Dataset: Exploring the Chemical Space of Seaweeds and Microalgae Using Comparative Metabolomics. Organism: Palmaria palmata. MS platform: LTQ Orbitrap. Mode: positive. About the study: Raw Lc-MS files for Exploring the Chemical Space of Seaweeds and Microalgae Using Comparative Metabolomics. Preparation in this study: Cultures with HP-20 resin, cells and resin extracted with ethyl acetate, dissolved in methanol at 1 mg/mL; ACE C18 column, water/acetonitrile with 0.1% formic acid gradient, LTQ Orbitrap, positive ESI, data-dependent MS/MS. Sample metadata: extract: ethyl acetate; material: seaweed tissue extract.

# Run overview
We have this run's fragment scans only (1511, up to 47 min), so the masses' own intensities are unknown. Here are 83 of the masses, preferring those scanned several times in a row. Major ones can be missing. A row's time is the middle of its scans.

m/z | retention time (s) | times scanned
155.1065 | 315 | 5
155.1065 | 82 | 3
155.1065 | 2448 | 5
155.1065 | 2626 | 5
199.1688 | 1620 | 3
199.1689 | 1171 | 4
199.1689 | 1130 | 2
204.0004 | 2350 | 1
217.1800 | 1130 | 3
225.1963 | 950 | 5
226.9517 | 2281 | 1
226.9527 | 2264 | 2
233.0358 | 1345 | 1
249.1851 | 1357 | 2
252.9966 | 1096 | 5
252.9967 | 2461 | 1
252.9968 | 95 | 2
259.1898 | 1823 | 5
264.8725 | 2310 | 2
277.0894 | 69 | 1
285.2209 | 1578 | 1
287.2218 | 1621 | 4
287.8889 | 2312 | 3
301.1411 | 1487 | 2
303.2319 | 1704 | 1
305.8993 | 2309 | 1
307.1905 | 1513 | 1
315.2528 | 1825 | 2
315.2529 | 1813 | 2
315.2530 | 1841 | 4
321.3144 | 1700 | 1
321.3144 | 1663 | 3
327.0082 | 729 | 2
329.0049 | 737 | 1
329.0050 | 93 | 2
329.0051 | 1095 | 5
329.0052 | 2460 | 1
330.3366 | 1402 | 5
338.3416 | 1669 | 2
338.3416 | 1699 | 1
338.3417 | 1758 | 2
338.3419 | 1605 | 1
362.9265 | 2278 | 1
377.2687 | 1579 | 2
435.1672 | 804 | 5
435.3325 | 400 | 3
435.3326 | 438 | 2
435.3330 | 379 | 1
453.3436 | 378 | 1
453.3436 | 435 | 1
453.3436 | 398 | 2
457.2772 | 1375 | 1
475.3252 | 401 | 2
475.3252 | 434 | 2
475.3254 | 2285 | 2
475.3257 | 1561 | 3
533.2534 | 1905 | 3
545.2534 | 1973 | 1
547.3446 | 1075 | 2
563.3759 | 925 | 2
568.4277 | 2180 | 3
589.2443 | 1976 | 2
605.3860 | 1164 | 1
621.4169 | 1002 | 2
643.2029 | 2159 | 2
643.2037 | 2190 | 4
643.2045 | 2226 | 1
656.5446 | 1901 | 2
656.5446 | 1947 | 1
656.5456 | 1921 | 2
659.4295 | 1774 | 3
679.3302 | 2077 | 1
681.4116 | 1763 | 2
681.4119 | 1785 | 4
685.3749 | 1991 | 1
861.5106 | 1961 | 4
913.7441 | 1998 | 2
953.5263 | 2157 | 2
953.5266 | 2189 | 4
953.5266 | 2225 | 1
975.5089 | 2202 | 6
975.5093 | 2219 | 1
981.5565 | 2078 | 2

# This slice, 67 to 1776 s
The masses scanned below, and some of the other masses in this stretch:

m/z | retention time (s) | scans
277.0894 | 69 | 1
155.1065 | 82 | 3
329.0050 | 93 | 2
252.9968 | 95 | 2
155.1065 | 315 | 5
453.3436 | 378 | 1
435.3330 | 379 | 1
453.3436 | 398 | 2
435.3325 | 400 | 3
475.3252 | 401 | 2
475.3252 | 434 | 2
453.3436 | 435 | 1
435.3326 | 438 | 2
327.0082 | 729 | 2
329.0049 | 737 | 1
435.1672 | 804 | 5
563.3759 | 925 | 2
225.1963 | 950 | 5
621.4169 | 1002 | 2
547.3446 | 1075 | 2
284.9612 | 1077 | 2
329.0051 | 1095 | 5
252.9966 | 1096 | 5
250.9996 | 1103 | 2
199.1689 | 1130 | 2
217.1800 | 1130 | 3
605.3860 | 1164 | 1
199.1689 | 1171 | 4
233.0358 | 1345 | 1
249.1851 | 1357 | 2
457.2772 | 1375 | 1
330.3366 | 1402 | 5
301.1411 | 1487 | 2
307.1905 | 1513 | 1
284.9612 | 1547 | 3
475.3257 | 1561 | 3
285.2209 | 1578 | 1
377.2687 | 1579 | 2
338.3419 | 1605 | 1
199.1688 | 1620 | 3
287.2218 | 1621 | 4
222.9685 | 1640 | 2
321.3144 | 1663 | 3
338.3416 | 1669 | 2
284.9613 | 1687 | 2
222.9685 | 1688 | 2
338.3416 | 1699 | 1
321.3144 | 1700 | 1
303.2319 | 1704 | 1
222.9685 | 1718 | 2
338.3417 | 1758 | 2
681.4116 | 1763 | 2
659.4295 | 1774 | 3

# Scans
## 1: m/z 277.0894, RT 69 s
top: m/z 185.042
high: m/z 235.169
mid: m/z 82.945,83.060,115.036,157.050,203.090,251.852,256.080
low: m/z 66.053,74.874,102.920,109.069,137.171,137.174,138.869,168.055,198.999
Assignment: Tentative composition C9H18NaO8+.
Possible structures for C9H18O8 [M+Na]+ (probability): OCC(O)COC1OC(CO)C(O)C(O)C1O 0.28 | something else 0.72
Peak assignments: m/z 185.042 C6H10NaO5+ loss of C3H8O3 | m/z 157.050 C7H9O4+ | m/z 115.036 C3H8NaO3+ loss of C6H10O5

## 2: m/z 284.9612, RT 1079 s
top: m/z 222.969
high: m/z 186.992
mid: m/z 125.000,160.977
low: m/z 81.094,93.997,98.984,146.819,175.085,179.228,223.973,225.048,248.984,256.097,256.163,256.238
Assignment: [M+H]+, C6H12Cl3O4P, O=P(OCCCl)(OCCCl)OCCCl, Tris(2-chloroethyl) phosphate [level 2]. Belongs to Organic acids and derivatives / Organic phosphoric acids and derivatives.
Peak assignments: m/z 248.984 C6H12Cl2O4P+ loss of HCl

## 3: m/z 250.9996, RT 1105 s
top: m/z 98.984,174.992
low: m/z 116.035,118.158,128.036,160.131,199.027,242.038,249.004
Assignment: The ion is C6H14Cl2O4P+. Possibly formed in the source.

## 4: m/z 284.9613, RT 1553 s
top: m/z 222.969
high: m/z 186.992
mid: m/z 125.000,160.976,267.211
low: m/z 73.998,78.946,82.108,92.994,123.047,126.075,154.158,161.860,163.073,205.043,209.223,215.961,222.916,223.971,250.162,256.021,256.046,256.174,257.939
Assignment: Tentative composition C6H13Cl3O4P+. The call may need more than this one scan.
Possible structures for C6H12Cl3O4P [M+H]+ (probability): Tris(2-chloroethyl) phosphate, O=P(OCCCl)(OCCCl)OCCCl 0.51 | something else 0.49

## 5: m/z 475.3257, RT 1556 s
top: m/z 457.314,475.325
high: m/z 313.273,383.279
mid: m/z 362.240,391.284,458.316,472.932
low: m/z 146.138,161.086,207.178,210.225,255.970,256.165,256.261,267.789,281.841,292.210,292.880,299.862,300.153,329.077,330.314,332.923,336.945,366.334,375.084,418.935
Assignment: Candidate ion formulas, none certain: C24H44N4NaO4+, score 0.19. Mass differences fit H2O to 457.314, C6H10O5 to 313.273.

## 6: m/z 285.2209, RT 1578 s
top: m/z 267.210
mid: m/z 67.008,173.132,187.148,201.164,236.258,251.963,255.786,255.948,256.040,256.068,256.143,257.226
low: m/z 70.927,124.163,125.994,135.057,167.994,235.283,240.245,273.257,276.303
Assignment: Candidate ion formulas, none certain: C20H29O+, score 0.91. If C20H29O+: fragments: 267.210 C20H27+, 257.226 C19H29+, 201.164 C15H21+, 187.148 C14H19+, 173.132 C13H17+. Mass differences fit H2O to 267.210, CO to 257.226.

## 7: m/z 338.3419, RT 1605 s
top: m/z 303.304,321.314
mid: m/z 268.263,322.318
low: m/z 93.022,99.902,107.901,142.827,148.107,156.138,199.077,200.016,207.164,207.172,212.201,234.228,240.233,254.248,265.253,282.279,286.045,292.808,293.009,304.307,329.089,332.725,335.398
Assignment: The ion is C22H44NO+.
Peak assignments: m/z 321.314 C22H41O+ loss of NH3 | m/z 303.304 C22H39+ loss of H2O + NH3 | m/z 282.279 C18H36NO+ loss of C4H8 | m/z 268.263 C17H34NO+ loss of C5H10 | m/z 265.253 C18H33O+ loss of C4H11N | m/z 254.248 C16H32NO+ loss of C6H12 | m/z 240.233 C15H30NO+ loss of C7H14 | m/z 212.201 C13H26NO+ loss of C9H18

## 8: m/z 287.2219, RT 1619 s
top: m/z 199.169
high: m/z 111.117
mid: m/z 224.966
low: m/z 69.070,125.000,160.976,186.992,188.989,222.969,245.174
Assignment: Ion C16H31O4+, likely [M+H]+ of C16H30O4; structure open.
Possible structures for C16H30O4 [M+H]+ (probability): 2,2,4-Trimethyl-1,3-pentadienol diisobutyrate, CC(C)C(=O)OCC(C)(C)C(OC(=O)C(C)C)C(C)C 0.19 | CCCOC(=O)C(C)(C)CCC(C)(C)C(=O)OCCC (in silico) 0.04 | dipropyl 2-(2-methylpropyl)-2-propan-2-ylpropanedioate, CCCOC(=O)C(CC(C)C)(C(=O)OCCC)C(C)C 0.03 | something else 0.74
Peak assignments: m/z 199.169 C12H23O2+ loss of C4H8O2 | m/z 111.117 C8H15+ loss of C8H16O4

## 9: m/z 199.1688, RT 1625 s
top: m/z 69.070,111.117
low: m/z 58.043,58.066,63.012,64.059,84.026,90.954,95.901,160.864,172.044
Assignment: The ion is C12H23O2+.
Peak assignments: m/z 111.117 C8H15+ loss of C4H8O2 | m/z 69.070 C5H9+ loss of C7H14O2

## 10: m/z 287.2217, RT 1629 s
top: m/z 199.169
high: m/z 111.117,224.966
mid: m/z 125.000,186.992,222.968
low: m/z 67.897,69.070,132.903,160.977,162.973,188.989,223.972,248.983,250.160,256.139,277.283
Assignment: Ion C16H31O4+, likely [M+H]+ of C16H30O4; structure open.
Possible structures for C16H30O4 [M+H]+ (probability): 2,2,4-Trimethyl-1,3-pentadienol diisobutyrate, CC(C)C(=O)OCC(C)(C)C(OC(=O)C(C)C)C(C)C 0.19 | CCCOC(=O)C(C)(C)CCC(C)(C)C(=O)OCCC (in silico) 0.04 | dipropyl 2-(2-methylpropyl)-2-propan-2-ylpropanedioate, CCCOC(=O)C(CC(C)C)(C(=O)OCCC)C(C)C 0.03 | something else 0.74
Peak assignments: m/z 199.169 C12H23O2+ loss of C4H8O2 | m/z 111.117 C8H15+ loss of C8H16O4

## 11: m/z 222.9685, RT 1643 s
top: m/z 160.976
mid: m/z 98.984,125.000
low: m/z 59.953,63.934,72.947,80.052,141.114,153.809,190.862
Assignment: Tentative composition C4H10Cl2O4P+. Possibly formed in the source.

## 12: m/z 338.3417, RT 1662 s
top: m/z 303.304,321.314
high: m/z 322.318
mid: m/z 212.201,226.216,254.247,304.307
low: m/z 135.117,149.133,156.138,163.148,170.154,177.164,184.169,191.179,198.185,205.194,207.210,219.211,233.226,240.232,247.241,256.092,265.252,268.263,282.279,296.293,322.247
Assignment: The ion is C22H44NO+.
Peak assignments: m/z 321.314 C22H41O+ loss of NH3 | m/z 303.304 C22H39+ loss of H2O + NH3 | m/z 282.279 C18H36NO+ loss of C4H8 | m/z 268.263 C17H34NO+ loss of C5H10 | m/z 254.247 C16H32NO+ loss of C6H12 | m/z 240.232 C15H30NO+ loss of C7H14 | m/z 226.216 C14H28NO+ loss of C8H16 | m/z 212.201 C13H26NO+ loss of C9H18 | m/z 149.133 C11H17+

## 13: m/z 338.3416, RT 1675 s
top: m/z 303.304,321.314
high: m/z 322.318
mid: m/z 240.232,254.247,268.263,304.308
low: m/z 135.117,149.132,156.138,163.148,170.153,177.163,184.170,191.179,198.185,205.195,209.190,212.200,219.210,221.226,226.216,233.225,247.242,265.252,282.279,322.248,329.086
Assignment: The ion is C22H44NO+.
Peak assignments: m/z 321.314 C22H41O+ loss of NH3 | m/z 303.304 C22H39+ loss of H2O + NH3 | m/z 282.279 C18H36NO+ loss of C4H8 | m/z 268.263 C17H34NO+ loss of C5H10 | m/z 254.247 C16H32NO+ loss of C6H12 | m/z 240.232 C15H30NO+ loss of C7H14 | m/z 226.216 C14H28NO+ loss of C8H16

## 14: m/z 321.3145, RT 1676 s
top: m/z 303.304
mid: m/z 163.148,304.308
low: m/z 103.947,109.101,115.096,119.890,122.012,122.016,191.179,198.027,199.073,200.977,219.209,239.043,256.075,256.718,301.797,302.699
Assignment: Candidate ion formulas, none certain: C22H41O+, score 0.84. If C22H41O+: assigned ions: 303.304 C22H39+, 163.148 C12H19+. Mass differences fit H2O to 303.304.

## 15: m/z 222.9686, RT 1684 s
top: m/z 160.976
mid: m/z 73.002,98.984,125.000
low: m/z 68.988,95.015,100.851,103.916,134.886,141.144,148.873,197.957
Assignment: The ion is C4H10Cl2O4P+. Possibly formed in the source.

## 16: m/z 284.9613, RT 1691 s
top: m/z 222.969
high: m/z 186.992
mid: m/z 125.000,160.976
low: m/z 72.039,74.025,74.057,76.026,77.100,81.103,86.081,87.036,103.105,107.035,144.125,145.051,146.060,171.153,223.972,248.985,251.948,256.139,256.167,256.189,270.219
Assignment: C6H12Cl3O4P, seen as [M+H]+. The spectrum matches Tris(2-chloroethyl) phosphate, O=P(OCCCl)(OCCCl)OCCCl (MSI level 2).
Peak assignments: m/z 248.985 C6H12Cl2O4P+ loss of HCl

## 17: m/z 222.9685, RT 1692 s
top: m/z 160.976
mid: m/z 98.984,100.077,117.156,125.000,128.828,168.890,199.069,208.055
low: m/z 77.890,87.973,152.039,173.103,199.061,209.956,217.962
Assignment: The ion is C4H10Cl2O4P+. Possibly formed in the source.

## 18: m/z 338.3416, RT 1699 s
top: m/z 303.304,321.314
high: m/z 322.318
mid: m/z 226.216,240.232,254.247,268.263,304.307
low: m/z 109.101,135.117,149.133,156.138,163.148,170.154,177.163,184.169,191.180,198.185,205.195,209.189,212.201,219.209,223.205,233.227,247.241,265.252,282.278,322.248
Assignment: The ion is C22H44NO+.
Peak assignments: m/z 321.314 C22H41O+ loss of NH3 | m/z 303.304 C22H39+ loss of H2O + NH3 | m/z 268.263 C17H34NO+ loss of C5H10 | m/z 254.247 C16H32NO+ loss of C6H12 | m/z 240.232 C15H30NO+ loss of C7H14 | m/z 226.216 C14H28NO+ loss of C8H16 | m/z 212.201 C13H26NO+ loss of C9H18

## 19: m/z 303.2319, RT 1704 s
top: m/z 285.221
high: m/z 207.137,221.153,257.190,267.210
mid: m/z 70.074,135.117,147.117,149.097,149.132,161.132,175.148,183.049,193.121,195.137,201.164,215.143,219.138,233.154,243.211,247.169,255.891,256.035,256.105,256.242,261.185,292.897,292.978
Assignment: The ion is C20H31O2+.
Peak assignments: m/z 285.221 C20H29O+ loss of H2O | m/z 267.210 C20H27+ loss of 2 H2O | m/z 261.185 C17H25O2+ loss of C3H6 | m/z 257.190 C18H25O+ loss of C2H6O | m/z 247.169 C16H23O2+ loss of C4H8 | m/z 243.211 C18H27+ loss of C2H4O2 | m/z 233.154 C15H21O2+ loss of C5H10 | m/z 221.153 C14H21O2+ loss of C6H10 | m/z 219.138 C14H19O2+ loss of C6H12 | m/z 215.143 C15H19O+ loss of C5H12O | m/z 207.137 C13H19O2+ loss of C7H12 | m/z 201.164 C15H21+ loss of C5H10O2 | m/z 195.137 C12H19O2+ loss of C8H12 | m/z 193.121 C12H17O2+ loss of C8H14 | m/z 175.148 C13H19+ loss of C7H12O2 | m/z 161.132 C12H17+ loss of C8H14O2 | m/z 149.132 C11H17+ loss of C9H14O2 | m/z 147.117 C11H15+ loss of C9H16O2 | m/z 135.117 C10H15+ loss of C10H16O2

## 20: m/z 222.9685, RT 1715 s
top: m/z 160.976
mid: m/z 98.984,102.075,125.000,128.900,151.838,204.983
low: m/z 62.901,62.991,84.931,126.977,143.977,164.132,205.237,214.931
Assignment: The ion is C4H10Cl2O4P+. Possibly formed in the source.

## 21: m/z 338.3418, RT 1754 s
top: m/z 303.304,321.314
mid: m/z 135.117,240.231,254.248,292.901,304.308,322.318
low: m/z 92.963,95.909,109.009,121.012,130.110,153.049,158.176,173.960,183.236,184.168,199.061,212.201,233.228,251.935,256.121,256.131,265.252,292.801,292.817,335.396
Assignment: The ion is C22H44NO+.
Peak assignments: m/z 321.314 C22H41O+ loss of NH3 | m/z 303.304 C22H39+ loss of H2O + NH3 | m/z 254.248 C16H32NO+ loss of C6H12 | m/z 212.201 C13H26NO+ loss of C9H18 | m/z 135.117 C10H15+

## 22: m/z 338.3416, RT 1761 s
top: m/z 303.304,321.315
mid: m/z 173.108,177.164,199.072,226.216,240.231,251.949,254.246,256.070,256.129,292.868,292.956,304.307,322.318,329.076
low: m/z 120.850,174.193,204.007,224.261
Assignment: The ion is C22H44NO+.
Peak assignments: m/z 321.315 C22H41O+ loss of NH3 | m/z 303.304 C22H39+ loss of H2O + NH3 | m/z 226.216 C14H28NO+ loss of C8H16 | m/z 177.164 C13H21+

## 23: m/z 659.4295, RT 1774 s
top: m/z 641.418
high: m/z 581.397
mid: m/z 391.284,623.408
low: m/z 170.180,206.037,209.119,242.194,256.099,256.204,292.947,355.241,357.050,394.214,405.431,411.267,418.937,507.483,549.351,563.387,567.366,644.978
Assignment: C42H58O6, seen as [M+H]+; assigned to Fucoxanthin, CC(=O)OC1CC(C)(C)C(=C=CC(C)=CC=CC(C)=CC=CC=C(C)C=CC=C(C)C(=O)CC23OC2(C)CC(O)CC3(C)C)C(C)(O)C1.
Possible structures for C42H58O6 [M+H]+ (probability): Fucoxanthin, CC(=O)OC1CC(C)(C)C(=C=CC(C)=CC=CC(C)=CC=CC=C(C)C=CC=C(C)C(=O)CC23OC2(C)CC(O)CC3(C)C)C(C)(O)C1 0.92 | something else 0.08
Peak assignments: m/z 641.418 C42H57O5+ loss of H2O | m/z 623.408 C42H55O4+ loss of 2 H2O | m/z 581.397 C40H53O3+ loss of C2H6O3 | m/z 391.284 C24H39O4+

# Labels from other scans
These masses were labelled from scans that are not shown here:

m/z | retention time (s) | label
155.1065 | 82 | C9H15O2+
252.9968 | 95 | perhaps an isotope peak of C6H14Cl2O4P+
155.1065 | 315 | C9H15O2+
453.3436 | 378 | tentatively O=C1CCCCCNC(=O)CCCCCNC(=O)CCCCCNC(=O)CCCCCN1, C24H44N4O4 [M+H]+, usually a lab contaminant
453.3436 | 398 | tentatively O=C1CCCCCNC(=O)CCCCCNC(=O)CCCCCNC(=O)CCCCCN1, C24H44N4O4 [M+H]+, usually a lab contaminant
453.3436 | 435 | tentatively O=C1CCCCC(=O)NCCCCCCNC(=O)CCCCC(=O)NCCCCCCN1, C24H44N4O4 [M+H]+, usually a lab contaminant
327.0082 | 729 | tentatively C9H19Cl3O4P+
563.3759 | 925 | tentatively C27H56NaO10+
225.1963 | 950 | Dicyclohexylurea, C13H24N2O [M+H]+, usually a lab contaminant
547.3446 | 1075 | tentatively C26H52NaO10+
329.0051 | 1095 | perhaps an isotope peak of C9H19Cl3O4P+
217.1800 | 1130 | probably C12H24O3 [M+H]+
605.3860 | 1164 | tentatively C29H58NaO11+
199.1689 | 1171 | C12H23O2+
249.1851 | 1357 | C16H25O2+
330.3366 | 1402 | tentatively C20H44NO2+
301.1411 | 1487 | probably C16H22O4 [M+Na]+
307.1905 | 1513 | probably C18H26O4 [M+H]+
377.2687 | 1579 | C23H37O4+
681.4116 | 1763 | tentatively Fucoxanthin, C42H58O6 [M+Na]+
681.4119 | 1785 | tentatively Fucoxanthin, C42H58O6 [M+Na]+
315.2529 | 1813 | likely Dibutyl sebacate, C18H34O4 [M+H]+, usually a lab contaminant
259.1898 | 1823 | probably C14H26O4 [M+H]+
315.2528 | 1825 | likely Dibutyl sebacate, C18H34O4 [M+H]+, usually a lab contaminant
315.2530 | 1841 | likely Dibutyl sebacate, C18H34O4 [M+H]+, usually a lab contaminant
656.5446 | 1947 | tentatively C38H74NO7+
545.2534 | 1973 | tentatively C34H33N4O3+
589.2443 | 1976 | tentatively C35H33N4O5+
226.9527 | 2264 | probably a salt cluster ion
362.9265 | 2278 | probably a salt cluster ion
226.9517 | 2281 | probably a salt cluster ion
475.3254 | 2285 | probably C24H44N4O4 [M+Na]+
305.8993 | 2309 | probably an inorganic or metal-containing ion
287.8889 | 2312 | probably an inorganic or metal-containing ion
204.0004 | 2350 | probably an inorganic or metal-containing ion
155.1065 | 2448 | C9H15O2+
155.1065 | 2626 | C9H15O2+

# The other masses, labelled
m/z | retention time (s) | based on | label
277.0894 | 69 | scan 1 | tentatively C9H18NaO8+
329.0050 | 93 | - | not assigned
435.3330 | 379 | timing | probably [M+H-H2O]+ of the molecule that gives 453.3436 (tentatively O=C1CCCCCNC(=O)CCCCCNC(=O)CCCCCNC(=O)CCCCCN1), usually a lab contaminant
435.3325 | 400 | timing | probably [M+H-H2O]+ of the molecule that gives 453.3436 (tentatively O=C1CCCCCNC(=O)CCCCCNC(=O)CCCCCNC(=O)CCCCCN1), usually a lab contaminant
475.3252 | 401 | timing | probably [M+Na]+ of the molecule that gives 453.3436 (tentatively O=C1CCCCCNC(=O)CCCCCNC(=O)CCCCCNC(=O)CCCCCN1), usually a lab contaminant
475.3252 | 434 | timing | probably [M+Na]+ of the molecule that gives 453.3436 (tentatively O=C1CCCCC(=O)NCCCCCCNC(=O)CCCCC(=O)NCCCCCCN1), usually a lab contaminant
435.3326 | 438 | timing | probably [M+H-H2O]+ of the molecule that gives 453.3436 (tentatively O=C1CCCCC(=O)NCCCCCCNC(=O)CCCCC(=O)NCCCCCCN1), usually a lab contaminant
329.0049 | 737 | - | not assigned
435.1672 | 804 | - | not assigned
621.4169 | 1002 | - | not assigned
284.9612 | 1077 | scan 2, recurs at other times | putatively Tris(2-chloroethyl) phosphate, C6H12Cl3O4P [M+H]+, usually a lab contaminant (perhaps background, or a peak's tail)
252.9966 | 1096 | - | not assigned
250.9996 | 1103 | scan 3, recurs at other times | probably C6H14Cl2O4P+ (perhaps background, or a peak's tail)
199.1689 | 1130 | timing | probably [M+H-H2O]+ of the molecule that gives 217.1800 (C12H24O3)
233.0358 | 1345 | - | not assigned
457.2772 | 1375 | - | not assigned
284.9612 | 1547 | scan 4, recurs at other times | tentatively C6H13Cl3O4P+ (perhaps background, or a peak's tail)
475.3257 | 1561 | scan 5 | not assigned
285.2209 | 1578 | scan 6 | not assigned
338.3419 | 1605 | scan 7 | C22H44NO+
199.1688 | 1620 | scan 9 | C12H23O2+
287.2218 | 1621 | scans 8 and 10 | probably C16H30O4 [M+H]+
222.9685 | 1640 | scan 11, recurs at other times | tentatively C4H10Cl2O4P+ (perhaps background, or a peak's tail)
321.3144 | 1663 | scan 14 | not assigned
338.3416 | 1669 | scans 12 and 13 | C22H44NO+
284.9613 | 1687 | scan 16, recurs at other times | putatively Tris(2-chloroethyl) phosphate, C6H12Cl3O4P [M+H]+, usually a lab contaminant (perhaps background, or a peak's tail)
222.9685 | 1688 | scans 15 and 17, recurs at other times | probably C4H10Cl2O4P+ (perhaps background, or a peak's tail)
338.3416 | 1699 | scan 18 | C22H44NO+
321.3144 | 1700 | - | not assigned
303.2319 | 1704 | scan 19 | C20H31O2+
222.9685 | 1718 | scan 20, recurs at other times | probably C4H10Cl2O4P+ (perhaps background, or a peak's tail)
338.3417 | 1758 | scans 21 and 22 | C22H44NO+
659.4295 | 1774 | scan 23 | Fucoxanthin, C42H58O6 [M+H]+
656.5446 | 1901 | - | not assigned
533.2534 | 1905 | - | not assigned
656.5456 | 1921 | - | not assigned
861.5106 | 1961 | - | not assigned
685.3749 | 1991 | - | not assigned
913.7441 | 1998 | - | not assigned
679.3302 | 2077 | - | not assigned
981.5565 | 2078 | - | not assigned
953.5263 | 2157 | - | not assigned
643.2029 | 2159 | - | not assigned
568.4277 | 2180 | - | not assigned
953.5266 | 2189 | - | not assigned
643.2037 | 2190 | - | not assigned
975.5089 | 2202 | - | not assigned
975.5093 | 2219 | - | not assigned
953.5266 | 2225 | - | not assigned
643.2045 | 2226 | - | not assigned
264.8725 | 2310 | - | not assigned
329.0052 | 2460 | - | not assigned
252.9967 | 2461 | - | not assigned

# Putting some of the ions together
- At 378 s, 2 masses probably come from one molecule, tentatively O=C1CCCCCNC(=O)CCCCCNC(=O)CCCCCNC(=O)CCCCCN1 (C24H44N4O4), usually a lab contaminant: 453.3436 [M+H]+ and 435.3330 [M+H-H2O]+.
- At 398 s, 3 masses probably come from one molecule, tentatively O=C1CCCCCNC(=O)CCCCCNC(=O)CCCCCNC(=O)CCCCCN1 (C24H44N4O4), usually a lab contaminant: 453.3436 [M+H]+, 475.3252 [M+Na]+ and 435.3325 [M+H-H2O]+.
- At 435 s, 3 masses probably come from one molecule, tentatively O=C1CCCCC(=O)NCCCCCCNC(=O)CCCCC(=O)NCCCCCCN1 (C24H44N4O4), usually a lab contaminant: 453.3436 [M+H]+, 475.3252 [M+Na]+ and 435.3326 [M+H-H2O]+.
- At 1130 s, 2 masses probably come from one molecule, C12H24O3: 217.1800 [M+H]+ and 199.1689 [M+H-H2O]+.